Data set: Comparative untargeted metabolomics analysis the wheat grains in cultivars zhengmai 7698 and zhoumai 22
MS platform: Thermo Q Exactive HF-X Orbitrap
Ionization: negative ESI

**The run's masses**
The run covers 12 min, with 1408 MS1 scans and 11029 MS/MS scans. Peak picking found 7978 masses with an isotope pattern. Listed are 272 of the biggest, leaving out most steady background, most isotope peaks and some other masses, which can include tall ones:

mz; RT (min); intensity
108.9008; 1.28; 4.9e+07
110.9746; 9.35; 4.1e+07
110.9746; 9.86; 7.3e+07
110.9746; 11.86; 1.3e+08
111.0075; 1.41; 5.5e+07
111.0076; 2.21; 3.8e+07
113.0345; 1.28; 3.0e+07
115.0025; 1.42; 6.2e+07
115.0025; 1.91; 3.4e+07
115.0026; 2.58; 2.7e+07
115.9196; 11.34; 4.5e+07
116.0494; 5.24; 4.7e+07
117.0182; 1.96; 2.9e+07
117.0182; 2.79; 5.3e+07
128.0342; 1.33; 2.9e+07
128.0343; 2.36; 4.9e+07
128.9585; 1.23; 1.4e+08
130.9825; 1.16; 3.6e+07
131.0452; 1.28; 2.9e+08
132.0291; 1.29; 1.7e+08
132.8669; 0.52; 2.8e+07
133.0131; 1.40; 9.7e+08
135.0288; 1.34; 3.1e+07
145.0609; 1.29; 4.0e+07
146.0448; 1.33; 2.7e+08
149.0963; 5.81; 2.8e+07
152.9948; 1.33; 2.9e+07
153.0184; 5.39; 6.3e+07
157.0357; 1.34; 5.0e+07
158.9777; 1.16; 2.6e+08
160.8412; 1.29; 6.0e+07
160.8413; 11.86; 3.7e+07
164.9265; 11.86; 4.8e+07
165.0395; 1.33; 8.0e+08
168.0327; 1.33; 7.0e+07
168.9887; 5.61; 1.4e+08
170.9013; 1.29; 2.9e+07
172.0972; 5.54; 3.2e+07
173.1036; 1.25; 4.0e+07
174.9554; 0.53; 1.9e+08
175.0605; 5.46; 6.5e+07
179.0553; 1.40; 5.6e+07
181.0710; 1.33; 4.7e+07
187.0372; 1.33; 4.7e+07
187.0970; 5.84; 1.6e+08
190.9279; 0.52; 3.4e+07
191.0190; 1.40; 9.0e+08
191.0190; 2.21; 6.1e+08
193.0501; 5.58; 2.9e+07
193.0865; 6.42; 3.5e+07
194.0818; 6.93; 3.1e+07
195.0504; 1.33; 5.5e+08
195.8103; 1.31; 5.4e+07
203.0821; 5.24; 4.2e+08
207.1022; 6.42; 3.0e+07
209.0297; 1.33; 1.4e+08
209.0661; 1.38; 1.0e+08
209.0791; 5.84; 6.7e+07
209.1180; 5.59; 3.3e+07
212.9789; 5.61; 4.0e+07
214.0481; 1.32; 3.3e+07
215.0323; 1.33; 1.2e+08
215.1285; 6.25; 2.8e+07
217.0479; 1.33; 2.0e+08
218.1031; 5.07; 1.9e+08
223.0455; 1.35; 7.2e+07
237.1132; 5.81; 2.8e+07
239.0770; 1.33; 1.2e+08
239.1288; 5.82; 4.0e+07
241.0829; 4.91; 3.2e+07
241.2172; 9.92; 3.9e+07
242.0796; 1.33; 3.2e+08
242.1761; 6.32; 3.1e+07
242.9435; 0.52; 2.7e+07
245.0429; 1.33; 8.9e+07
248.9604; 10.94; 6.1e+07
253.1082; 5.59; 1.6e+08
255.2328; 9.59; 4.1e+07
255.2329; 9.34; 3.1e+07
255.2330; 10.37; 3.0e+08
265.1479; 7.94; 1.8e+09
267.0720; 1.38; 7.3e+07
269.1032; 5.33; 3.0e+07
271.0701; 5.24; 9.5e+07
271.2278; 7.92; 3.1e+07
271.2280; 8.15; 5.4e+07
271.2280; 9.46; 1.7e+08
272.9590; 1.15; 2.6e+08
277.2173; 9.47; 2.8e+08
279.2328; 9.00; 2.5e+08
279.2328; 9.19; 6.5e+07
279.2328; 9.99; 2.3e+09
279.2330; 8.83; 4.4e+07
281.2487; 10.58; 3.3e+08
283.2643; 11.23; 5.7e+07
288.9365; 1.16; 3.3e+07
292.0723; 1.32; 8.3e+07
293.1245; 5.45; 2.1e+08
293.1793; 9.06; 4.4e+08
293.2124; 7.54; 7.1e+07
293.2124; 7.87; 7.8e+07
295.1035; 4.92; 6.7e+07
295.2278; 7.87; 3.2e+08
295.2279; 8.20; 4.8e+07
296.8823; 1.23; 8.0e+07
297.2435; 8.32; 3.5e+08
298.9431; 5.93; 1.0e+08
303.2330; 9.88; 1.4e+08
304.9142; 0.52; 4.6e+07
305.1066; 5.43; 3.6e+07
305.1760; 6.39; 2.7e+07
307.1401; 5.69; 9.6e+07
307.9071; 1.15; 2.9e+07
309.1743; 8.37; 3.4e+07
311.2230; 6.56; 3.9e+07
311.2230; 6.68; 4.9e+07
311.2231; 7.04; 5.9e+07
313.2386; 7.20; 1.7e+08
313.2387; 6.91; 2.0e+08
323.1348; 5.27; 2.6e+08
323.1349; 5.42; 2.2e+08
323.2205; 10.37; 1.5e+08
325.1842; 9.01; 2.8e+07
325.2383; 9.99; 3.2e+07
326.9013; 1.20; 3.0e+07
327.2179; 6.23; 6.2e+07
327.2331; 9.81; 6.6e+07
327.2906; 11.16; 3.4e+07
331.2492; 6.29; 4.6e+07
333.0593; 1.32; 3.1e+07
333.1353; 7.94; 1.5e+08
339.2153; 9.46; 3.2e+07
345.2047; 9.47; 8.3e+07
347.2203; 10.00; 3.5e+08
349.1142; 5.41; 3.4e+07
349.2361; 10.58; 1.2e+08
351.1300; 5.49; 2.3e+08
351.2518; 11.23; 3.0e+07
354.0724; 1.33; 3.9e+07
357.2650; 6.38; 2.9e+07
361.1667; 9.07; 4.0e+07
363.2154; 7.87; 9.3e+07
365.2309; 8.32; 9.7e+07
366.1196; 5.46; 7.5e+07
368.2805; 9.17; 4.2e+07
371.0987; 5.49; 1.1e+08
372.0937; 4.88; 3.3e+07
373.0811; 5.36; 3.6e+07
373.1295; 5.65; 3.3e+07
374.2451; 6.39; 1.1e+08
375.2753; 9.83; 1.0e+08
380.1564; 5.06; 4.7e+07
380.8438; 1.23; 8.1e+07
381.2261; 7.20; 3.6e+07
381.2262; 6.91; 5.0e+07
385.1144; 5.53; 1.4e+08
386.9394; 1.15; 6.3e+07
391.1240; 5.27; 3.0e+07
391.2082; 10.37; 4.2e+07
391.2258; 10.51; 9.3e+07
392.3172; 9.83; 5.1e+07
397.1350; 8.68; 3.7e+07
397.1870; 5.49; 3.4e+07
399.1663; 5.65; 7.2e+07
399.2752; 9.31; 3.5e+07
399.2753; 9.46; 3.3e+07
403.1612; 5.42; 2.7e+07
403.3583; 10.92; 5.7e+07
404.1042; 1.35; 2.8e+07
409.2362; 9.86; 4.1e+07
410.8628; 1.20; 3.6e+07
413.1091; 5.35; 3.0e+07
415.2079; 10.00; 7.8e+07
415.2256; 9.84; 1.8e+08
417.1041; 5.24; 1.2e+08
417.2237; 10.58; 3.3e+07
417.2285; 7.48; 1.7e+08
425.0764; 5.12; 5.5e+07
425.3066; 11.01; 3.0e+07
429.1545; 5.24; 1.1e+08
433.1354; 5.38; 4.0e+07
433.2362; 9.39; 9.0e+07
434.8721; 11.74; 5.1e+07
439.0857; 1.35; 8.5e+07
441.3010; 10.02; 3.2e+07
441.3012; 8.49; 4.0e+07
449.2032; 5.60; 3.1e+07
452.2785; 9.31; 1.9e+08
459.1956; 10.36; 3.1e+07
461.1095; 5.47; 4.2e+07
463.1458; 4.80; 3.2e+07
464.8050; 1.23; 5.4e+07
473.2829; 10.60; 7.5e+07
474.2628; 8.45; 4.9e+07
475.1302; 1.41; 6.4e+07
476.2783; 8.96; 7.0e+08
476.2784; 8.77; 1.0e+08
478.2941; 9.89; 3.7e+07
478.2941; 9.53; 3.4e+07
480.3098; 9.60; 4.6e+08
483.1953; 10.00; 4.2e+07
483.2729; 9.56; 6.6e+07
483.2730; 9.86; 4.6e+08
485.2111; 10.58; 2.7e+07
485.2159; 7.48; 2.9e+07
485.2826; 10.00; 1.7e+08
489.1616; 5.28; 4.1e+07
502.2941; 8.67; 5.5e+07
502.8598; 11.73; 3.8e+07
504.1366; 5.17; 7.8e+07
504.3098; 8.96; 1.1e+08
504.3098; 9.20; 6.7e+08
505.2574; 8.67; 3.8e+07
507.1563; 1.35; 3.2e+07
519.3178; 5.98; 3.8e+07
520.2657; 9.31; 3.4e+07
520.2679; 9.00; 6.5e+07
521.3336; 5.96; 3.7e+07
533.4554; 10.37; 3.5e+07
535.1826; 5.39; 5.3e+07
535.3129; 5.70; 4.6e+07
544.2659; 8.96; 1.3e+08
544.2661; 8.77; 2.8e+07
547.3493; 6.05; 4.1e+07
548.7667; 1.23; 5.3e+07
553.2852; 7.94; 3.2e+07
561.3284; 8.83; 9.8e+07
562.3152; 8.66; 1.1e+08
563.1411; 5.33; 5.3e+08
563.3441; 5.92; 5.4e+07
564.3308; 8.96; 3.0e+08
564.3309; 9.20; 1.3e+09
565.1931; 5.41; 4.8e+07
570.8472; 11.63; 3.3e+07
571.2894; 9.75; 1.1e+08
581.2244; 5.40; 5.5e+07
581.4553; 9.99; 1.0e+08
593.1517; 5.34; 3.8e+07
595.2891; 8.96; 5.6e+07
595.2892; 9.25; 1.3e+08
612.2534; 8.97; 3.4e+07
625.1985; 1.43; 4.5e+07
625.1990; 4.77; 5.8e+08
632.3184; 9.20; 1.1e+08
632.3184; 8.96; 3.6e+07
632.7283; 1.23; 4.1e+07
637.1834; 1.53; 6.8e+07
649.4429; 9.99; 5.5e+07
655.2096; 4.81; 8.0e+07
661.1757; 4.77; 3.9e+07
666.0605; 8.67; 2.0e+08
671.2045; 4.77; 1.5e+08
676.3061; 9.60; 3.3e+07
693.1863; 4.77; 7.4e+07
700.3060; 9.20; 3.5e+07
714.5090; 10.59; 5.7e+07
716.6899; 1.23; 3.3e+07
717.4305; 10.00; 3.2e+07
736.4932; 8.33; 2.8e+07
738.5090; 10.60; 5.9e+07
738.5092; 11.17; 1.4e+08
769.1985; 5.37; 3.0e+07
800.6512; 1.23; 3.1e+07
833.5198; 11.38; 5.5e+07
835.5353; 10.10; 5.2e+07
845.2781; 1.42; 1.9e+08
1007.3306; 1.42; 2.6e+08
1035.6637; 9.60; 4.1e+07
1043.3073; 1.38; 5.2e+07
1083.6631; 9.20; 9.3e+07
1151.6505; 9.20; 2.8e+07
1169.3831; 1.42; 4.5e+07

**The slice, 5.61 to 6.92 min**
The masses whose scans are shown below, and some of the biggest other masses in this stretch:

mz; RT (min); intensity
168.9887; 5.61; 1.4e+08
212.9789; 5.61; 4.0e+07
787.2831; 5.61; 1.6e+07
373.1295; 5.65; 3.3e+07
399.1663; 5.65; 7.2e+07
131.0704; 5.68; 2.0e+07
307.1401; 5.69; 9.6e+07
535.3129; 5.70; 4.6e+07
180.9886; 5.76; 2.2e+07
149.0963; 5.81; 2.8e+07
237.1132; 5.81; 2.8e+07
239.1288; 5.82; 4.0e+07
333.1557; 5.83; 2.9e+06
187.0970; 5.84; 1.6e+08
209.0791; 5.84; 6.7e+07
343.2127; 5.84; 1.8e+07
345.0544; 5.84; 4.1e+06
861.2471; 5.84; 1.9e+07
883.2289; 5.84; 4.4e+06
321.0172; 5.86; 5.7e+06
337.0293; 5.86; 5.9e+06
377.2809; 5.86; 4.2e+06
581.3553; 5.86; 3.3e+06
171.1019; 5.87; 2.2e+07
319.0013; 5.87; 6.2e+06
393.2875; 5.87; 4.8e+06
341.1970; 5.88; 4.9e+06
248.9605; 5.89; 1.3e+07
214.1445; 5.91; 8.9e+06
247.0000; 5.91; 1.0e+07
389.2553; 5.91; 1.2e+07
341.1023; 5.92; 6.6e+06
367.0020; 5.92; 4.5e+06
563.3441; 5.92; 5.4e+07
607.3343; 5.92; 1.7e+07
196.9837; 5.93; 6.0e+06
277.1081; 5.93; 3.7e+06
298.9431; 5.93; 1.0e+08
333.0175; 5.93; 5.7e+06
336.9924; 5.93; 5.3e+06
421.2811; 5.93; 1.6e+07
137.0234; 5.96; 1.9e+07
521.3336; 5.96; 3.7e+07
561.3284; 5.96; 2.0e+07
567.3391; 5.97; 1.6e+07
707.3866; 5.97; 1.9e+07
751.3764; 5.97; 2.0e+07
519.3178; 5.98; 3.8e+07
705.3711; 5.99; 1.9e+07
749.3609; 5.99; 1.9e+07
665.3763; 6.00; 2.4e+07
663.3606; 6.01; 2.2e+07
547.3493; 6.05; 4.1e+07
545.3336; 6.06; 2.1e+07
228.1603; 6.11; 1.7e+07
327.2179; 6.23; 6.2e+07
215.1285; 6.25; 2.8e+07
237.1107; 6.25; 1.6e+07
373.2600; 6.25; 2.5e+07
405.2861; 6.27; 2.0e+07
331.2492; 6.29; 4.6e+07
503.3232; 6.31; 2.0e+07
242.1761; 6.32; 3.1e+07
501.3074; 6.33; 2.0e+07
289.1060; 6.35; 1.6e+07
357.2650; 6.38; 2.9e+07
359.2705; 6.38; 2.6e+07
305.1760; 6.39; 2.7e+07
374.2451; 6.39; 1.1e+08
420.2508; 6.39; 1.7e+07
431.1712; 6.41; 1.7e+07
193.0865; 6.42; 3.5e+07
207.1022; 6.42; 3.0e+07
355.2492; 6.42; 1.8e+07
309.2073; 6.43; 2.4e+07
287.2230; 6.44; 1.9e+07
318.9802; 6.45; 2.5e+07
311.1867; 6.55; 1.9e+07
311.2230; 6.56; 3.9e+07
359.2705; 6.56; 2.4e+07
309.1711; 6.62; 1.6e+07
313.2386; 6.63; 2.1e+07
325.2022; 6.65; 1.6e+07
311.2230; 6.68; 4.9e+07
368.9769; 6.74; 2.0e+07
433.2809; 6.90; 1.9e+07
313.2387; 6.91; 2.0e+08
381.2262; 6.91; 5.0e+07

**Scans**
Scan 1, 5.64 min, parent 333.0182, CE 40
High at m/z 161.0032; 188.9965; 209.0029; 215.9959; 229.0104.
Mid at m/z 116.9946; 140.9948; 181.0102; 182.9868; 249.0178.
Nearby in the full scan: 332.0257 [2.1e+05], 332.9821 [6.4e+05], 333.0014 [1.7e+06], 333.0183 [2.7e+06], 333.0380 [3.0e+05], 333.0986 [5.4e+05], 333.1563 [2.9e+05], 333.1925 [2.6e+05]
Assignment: Likely cobalt adduct ion: CoC7H18N2O7S-. Confidence 0.62. The spectrum may be mixed.

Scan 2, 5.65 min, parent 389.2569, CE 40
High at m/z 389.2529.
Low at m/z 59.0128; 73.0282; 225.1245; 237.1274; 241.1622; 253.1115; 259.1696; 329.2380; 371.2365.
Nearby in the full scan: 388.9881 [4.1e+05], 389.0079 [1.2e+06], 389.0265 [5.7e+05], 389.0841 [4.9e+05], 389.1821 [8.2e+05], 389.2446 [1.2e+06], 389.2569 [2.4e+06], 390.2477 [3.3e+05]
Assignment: Not annotated. The spectrum may be mixed.

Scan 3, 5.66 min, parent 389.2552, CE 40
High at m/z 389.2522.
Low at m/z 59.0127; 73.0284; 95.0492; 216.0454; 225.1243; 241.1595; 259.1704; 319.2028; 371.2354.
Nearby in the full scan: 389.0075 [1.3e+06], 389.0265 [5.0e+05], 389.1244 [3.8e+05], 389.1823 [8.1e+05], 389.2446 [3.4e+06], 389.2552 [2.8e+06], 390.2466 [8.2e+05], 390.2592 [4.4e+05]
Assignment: Unassigned. The spectrum may be mixed.

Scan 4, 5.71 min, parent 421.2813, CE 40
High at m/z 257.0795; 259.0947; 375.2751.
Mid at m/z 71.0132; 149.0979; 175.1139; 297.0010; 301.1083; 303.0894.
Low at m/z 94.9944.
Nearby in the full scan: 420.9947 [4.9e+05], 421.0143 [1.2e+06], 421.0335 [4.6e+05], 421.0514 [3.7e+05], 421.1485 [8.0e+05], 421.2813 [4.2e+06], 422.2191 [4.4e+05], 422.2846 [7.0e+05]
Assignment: Best ion formula, uncertain: C21H41O8-. Another ion of the same compound would help confirm this.

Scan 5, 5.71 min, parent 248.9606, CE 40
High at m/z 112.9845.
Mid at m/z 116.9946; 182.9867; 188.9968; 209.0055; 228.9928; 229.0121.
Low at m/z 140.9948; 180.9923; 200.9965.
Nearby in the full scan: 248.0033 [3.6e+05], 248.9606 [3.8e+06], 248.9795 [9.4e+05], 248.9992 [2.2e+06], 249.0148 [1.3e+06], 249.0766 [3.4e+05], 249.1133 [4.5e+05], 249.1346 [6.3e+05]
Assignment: Unknown. The spectrum may be mixed.

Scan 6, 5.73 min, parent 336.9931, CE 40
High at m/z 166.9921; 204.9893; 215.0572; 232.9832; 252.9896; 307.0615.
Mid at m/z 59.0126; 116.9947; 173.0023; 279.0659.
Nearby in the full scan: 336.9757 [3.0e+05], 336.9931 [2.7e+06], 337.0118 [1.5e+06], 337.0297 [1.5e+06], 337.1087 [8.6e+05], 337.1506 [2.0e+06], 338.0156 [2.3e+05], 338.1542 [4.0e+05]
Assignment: Best ion formula, uncertain: C8H5F7NaO5-. Another ion of the same compound would help confirm this. Confidence 0.58. The spectrum may be mixed.
Assigned peaks:
59.0126: C2H3O2-
173.0023: C5H4F2NaO3-
204.9893: C3H3F5NaO3-

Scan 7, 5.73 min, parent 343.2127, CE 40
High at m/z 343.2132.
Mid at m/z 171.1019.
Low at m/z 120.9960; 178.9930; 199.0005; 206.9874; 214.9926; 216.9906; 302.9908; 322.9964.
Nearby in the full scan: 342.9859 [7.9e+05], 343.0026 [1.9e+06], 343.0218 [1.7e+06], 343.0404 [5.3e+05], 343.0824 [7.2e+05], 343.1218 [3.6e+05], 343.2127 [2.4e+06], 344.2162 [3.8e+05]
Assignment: The ion at 171.1019 would be the monomer if this is a proton-bound dimer. The spectrum may be mixed.

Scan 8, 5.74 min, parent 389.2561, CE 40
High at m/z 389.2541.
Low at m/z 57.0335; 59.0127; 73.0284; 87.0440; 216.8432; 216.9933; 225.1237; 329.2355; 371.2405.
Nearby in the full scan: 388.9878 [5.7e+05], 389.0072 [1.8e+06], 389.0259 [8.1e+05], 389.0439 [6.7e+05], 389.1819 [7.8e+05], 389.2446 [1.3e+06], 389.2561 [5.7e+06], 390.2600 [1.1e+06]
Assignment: Not annotated. The spectrum may be mixed.

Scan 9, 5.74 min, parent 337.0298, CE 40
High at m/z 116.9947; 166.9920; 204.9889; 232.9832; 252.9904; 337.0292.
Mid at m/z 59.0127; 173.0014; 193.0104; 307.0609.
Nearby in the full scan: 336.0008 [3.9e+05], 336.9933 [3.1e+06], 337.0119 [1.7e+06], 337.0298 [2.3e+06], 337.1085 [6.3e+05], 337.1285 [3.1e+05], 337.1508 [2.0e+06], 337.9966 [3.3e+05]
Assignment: Not annotated. The spectrum may be mixed.

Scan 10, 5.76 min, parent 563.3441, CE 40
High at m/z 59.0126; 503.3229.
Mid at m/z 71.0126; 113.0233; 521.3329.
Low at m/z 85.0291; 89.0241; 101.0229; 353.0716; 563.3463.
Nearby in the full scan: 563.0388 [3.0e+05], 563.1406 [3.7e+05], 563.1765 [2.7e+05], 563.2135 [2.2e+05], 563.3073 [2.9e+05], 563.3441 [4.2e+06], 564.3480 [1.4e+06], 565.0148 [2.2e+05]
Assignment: Unassigned.

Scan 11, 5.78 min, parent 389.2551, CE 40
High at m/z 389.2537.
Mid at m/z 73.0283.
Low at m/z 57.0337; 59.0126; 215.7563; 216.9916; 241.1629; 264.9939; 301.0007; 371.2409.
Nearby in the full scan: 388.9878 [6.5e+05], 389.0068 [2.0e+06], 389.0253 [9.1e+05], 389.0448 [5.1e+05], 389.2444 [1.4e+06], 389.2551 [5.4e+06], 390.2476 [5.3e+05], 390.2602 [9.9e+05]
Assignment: Best ion formula, uncertain: C20H37O7-. Confidence 0.64. The spectrum may be mixed.
Assigned peaks:
57.0337: C3H5O-
59.0126: C2H3O2-
73.0283: C3H5O2-
371.2409: C20H35O6- (loss of H2O)
389.2537: C20H37O7- precursor

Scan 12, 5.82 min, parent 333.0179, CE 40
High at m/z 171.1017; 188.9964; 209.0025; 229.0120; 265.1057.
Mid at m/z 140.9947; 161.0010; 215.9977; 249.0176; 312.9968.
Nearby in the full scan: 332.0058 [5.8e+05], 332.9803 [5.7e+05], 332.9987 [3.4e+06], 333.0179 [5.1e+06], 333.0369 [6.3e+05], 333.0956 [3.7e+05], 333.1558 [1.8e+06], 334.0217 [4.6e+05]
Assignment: Likely cobalt adduct ion: CoC7H18N2O7S-. Confidence 0.62. The spectrum may be mixed.

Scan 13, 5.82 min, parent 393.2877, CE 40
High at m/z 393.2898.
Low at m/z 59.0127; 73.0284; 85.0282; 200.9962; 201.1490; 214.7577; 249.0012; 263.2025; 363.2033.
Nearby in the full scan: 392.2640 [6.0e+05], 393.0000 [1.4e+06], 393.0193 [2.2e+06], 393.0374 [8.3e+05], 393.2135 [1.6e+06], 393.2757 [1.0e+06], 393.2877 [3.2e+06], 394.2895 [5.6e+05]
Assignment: No confident match or formula. The spectrum may be mixed.

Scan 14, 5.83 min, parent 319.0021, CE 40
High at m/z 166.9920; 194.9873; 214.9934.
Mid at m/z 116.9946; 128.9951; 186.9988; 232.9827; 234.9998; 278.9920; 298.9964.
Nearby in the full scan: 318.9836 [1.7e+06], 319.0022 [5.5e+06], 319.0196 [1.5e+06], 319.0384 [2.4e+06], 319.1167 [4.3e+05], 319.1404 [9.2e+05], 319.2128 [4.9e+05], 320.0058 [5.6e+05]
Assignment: Unassigned. The spectrum may be mixed.

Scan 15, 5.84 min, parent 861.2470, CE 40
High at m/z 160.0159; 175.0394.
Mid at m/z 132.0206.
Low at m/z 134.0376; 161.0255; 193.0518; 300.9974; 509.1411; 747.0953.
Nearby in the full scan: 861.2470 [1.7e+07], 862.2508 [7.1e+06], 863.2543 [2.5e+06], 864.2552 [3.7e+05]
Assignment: Tentatively COc1cc(C=CC(=O)OCC2OC(COC(C)=O)(OC3OC(COC(C)=O)C(OC(C)=O)C(OC(C)=O)C3O)C(OC(=O)C=Cc3ccc(O)c(OC)c3)C2O)ccc1O or a related isomer (C40H46O21, [M-H]-). Confidence 0.53. Class: Carboxylic acids and derivatives.
Assigned peaks:
175.0394: C10H7O3-

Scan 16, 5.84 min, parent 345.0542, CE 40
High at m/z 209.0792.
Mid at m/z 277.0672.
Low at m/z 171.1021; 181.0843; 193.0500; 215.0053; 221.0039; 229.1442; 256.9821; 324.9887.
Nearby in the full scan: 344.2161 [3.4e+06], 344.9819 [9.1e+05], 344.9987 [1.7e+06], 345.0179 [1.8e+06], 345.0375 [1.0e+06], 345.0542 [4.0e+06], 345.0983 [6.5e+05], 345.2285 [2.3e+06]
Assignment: No confident match or formula. The spectrum may be mixed.

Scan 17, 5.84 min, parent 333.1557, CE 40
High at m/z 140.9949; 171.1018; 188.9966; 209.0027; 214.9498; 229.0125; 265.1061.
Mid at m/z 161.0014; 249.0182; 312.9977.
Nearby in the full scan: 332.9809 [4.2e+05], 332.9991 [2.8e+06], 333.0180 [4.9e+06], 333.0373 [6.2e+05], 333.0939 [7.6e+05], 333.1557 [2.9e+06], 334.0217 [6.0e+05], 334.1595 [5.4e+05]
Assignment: Best ion formula, uncertain: C15H25O8-. Much of the strong signal is not assigned to this ion. The spectrum may be mixed.

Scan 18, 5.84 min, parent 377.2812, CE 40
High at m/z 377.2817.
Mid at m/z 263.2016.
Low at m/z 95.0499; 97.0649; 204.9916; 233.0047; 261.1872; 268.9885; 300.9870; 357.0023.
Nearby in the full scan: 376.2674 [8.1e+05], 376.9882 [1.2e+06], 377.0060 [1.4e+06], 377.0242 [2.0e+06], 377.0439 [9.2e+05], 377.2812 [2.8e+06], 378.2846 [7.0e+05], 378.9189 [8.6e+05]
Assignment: No annotation. The spectrum may be mixed.

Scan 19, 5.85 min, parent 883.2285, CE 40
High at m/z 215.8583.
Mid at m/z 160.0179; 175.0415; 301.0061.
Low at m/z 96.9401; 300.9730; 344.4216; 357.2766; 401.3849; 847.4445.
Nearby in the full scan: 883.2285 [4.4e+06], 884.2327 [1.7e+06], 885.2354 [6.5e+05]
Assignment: Appears at about the same time as scan 15, and together they fit one molecule, C40H46O21, as [M-H]- there and [M+Na-2H]- here. The ion is then C40H44NaO21-.

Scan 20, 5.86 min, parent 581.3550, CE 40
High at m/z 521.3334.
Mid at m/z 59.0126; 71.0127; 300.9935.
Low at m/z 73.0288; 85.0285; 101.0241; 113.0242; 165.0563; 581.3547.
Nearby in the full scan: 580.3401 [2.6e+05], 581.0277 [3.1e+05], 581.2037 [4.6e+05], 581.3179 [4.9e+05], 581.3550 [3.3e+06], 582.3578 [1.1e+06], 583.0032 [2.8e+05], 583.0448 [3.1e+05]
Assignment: No confident match or formula.

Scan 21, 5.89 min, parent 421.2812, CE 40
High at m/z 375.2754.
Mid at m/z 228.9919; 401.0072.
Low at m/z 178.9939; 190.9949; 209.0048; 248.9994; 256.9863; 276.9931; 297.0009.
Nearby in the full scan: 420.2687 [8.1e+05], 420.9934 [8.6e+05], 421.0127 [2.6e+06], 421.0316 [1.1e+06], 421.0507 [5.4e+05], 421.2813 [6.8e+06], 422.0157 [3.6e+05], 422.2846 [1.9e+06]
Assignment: Best ion formula, uncertain: C21H41O8-. Another ion of the same compound would help confirm this.

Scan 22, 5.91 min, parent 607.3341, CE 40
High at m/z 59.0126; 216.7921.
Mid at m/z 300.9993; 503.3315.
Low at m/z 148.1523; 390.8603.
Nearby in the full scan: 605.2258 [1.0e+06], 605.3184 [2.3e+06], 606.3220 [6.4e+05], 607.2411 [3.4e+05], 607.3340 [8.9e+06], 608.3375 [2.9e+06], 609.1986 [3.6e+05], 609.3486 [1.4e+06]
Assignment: The ion is C29H51O13-. Another ion of the same compound would help confirm this. Much of the strong signal is not assigned to this ion.

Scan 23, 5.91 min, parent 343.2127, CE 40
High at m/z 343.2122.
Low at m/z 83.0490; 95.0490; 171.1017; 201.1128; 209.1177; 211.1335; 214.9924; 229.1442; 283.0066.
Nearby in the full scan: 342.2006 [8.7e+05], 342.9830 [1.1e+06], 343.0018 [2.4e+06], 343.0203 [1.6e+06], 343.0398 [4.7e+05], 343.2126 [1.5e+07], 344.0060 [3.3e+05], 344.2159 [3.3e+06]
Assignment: The ion is C18H31O6-.

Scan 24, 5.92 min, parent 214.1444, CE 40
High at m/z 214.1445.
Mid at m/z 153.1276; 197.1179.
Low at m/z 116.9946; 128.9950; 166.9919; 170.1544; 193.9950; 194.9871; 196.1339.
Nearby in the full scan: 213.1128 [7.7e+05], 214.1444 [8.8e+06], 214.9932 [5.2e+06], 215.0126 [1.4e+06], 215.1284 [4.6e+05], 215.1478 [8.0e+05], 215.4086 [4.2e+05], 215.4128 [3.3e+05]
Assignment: Best ion formula, uncertain: C11H20NO3-. Confidence 0.68.
Assigned peaks:
153.1276: C10H17O- (loss of CH3NO2)
170.1544: C10H20NO- (loss of CO2)
196.1339: C11H18NO2- (loss of H2O)
197.1179: C11H17O3- (loss of NH3)
214.1445: C11H20NO3- precursor

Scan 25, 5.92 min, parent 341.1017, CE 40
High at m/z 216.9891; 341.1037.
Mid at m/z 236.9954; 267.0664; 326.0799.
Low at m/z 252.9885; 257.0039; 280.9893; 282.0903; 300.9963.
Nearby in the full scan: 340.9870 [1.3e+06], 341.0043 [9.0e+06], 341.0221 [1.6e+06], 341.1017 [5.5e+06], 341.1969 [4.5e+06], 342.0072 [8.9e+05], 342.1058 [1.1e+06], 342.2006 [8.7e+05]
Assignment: No annotation. The spectrum may be mixed.

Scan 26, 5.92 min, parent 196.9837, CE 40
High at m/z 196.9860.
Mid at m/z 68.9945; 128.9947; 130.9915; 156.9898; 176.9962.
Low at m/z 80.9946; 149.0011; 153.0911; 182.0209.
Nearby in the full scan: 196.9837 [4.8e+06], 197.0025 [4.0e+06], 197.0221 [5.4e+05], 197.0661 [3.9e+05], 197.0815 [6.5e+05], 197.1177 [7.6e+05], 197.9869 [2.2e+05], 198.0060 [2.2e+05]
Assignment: Unassigned. The spectrum may be mixed.

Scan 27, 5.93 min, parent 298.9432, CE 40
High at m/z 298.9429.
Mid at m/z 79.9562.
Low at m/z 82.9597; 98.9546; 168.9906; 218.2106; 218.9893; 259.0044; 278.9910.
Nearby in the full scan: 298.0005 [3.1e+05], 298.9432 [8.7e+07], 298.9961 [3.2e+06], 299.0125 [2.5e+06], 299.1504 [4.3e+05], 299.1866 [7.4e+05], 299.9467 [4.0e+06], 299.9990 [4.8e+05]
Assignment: Reads as inorganic or metal-containing ion. Confidence 0.80.

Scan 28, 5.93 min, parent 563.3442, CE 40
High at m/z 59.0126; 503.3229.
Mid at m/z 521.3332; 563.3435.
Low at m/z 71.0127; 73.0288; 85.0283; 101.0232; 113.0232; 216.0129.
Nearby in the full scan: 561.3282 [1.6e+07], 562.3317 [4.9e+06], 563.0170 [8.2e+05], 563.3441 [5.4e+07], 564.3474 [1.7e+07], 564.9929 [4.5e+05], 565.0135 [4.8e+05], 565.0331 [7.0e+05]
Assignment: Best ion formula, uncertain: C28H51O11-. Another ion of the same compound would help confirm this.

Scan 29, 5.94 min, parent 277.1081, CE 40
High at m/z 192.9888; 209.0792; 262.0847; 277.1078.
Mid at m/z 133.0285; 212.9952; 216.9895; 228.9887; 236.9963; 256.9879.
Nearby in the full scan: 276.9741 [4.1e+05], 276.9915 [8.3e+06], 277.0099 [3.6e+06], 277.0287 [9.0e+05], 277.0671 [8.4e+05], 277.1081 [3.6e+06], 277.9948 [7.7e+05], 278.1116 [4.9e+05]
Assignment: Ion C15H17O5-, likely [M-H]- of C15H18O5; structure open. Much of the strong signal is not assigned to this ion. The spectrum may be mixed.

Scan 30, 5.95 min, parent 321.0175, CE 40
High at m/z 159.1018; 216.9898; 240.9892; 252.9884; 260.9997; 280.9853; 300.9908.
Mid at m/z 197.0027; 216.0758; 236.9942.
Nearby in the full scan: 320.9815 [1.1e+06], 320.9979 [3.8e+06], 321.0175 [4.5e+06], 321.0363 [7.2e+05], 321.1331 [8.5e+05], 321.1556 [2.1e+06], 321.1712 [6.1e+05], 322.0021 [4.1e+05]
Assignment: Not annotated. The spectrum may be mixed.

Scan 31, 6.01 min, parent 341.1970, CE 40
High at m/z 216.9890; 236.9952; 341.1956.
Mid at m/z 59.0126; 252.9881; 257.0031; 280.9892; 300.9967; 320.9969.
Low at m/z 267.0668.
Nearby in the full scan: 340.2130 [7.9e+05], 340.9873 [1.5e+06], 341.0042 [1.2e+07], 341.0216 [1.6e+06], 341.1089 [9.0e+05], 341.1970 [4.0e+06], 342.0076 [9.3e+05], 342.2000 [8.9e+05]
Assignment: Best ion formula, uncertain: C18H29O6-. Another ion of the same compound would help confirm this. Much of the strong signal is not assigned to this ion. The spectrum may be mixed.

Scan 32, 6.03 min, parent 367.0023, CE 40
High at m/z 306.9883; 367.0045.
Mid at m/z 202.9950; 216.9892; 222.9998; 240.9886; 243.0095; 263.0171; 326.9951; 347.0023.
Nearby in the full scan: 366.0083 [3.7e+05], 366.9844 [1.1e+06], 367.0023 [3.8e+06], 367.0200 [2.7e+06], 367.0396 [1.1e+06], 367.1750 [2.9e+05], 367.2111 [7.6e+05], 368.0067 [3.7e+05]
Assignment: Reads as metal adduct ion. Confidence 0.60. The spectrum may be mixed.

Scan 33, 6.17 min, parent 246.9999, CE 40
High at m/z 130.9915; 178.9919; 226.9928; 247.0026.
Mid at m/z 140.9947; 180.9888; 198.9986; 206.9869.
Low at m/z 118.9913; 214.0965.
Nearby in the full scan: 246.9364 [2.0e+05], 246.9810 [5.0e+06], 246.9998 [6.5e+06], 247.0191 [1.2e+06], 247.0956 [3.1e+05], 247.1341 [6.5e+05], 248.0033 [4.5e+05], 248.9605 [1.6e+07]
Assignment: Neutral losses: HF to 226.9928. The spectrum may be mixed.

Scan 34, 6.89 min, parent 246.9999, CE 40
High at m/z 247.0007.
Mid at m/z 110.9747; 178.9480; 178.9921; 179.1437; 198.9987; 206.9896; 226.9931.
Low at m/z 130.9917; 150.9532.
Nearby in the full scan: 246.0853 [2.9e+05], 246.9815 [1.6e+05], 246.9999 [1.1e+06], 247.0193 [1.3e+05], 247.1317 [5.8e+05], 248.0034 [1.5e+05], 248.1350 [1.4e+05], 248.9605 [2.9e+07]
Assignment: Neutral losses: HF to 226.9931.

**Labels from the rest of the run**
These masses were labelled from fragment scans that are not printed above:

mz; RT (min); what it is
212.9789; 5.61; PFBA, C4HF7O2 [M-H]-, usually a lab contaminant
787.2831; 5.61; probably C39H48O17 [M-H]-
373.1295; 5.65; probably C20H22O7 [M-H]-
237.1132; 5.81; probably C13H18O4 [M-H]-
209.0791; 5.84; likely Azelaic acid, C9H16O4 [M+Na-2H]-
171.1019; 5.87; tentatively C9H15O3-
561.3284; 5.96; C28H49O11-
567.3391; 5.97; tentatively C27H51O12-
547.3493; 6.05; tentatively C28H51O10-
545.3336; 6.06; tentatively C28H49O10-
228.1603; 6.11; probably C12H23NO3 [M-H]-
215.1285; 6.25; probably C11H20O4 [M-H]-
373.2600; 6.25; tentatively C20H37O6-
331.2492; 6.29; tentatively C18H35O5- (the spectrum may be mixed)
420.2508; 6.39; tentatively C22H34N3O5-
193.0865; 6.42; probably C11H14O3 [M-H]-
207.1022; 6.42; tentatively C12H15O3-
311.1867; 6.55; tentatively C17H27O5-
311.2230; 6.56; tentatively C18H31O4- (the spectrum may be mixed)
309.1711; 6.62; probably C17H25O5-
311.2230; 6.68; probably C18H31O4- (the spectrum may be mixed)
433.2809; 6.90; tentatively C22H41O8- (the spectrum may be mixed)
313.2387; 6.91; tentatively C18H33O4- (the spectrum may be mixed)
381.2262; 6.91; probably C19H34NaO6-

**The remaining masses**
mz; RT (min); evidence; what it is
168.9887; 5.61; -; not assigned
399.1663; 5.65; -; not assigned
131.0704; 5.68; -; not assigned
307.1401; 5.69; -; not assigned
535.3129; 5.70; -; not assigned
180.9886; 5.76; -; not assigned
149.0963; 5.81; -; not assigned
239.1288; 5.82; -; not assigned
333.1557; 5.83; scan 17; tentatively C15H25O8- (the spectrum may be mixed)
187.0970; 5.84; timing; probably [M-H]- of the molecule that gives 209.0791 (likely Azelaic acid)
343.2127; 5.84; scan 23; probably C18H31O6-
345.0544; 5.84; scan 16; not assigned
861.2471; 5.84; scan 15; tentatively COc1cc(C=CC(=O)OCC2OC(COC(C)=O)(OC3OC(COC(C)=O)C(OC(C)=O)C(OC(C)=O)C3O)C(OC(=O)C=Cc3ccc(O)c(OC)c3)C2O)ccc1O or an isomer, C40H46O21 [M-H]-
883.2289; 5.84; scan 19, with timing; probably [M+Na-2H]- of the molecule that gives 861.2471 (C40H46O21)
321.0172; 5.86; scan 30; not assigned
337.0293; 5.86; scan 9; not assigned
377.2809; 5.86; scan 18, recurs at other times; not assigned (perhaps background, or a peak's tail)
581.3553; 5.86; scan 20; not assigned
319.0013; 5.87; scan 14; not assigned
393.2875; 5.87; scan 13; not assigned
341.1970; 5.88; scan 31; tentatively C18H29O6- (the spectrum may be mixed)
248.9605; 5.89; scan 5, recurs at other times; not assigned (perhaps background, or a peak's tail)
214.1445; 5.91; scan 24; tentatively C11H20NO3-
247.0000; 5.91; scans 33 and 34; not assigned
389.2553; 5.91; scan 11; tentatively C20H37O7- (the spectrum may be mixed)
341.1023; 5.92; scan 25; not assigned
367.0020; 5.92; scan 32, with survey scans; probably an isotope peak of 365.0044
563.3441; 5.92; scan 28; tentatively C28H51O11-
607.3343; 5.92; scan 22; probably C29H51O13- (the spectrum may be mixed)
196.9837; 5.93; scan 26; not assigned
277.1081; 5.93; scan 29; probably C15H18O5 [M-H]- (the spectrum may be mixed)
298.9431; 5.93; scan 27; probably an inorganic or metal-containing ion
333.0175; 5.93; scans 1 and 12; probably a cobalt adduct ion
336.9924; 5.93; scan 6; tentatively C8H5F7NaO5- (the spectrum may be mixed)
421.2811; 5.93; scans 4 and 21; tentatively C21H41O8-
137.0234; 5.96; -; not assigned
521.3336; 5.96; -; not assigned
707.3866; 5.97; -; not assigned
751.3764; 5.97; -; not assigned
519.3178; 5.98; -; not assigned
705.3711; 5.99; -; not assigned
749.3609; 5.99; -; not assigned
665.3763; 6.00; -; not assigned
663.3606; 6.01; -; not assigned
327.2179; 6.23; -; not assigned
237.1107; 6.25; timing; probably [M+Na-2H]- of the molecule that gives 215.1285 (C11H20O4)
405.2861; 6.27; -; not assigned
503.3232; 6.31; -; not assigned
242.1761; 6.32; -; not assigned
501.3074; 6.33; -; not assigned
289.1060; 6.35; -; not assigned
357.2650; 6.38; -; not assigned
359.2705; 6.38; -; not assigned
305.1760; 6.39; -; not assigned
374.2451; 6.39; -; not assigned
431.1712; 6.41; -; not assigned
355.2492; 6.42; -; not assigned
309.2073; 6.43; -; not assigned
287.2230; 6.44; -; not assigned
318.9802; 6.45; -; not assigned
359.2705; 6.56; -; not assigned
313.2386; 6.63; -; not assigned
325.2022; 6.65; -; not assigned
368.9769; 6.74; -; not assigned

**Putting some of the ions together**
- At 5.84 min, 2 masses probably come from one molecule, likely Azelaic acid (C9H16O4): 209.0791 [M+Na-2H]- and 187.0970 [M-H]-.
- At 5.84 min, 2 masses probably come from one molecule, tentatively COc1cc(C=CC(=O)OCC2OC(COC(C)=O)(OC3OC(COC(C)=O)C(OC(C)=O)C(OC(C)=O)C3O)C(OC(=O)C=Cc3ccc(O)c(OC)c3)C2O)ccc1O or an isomer (C40H46O21): 861.2471 [M-H]- and 883.2289 [M+Na-2H]-.
- At 6.25 min, 2 masses probably come from one molecule, C11H20O4: 215.1285 [M-H]- and 237.1107 [M+Na-2H]-.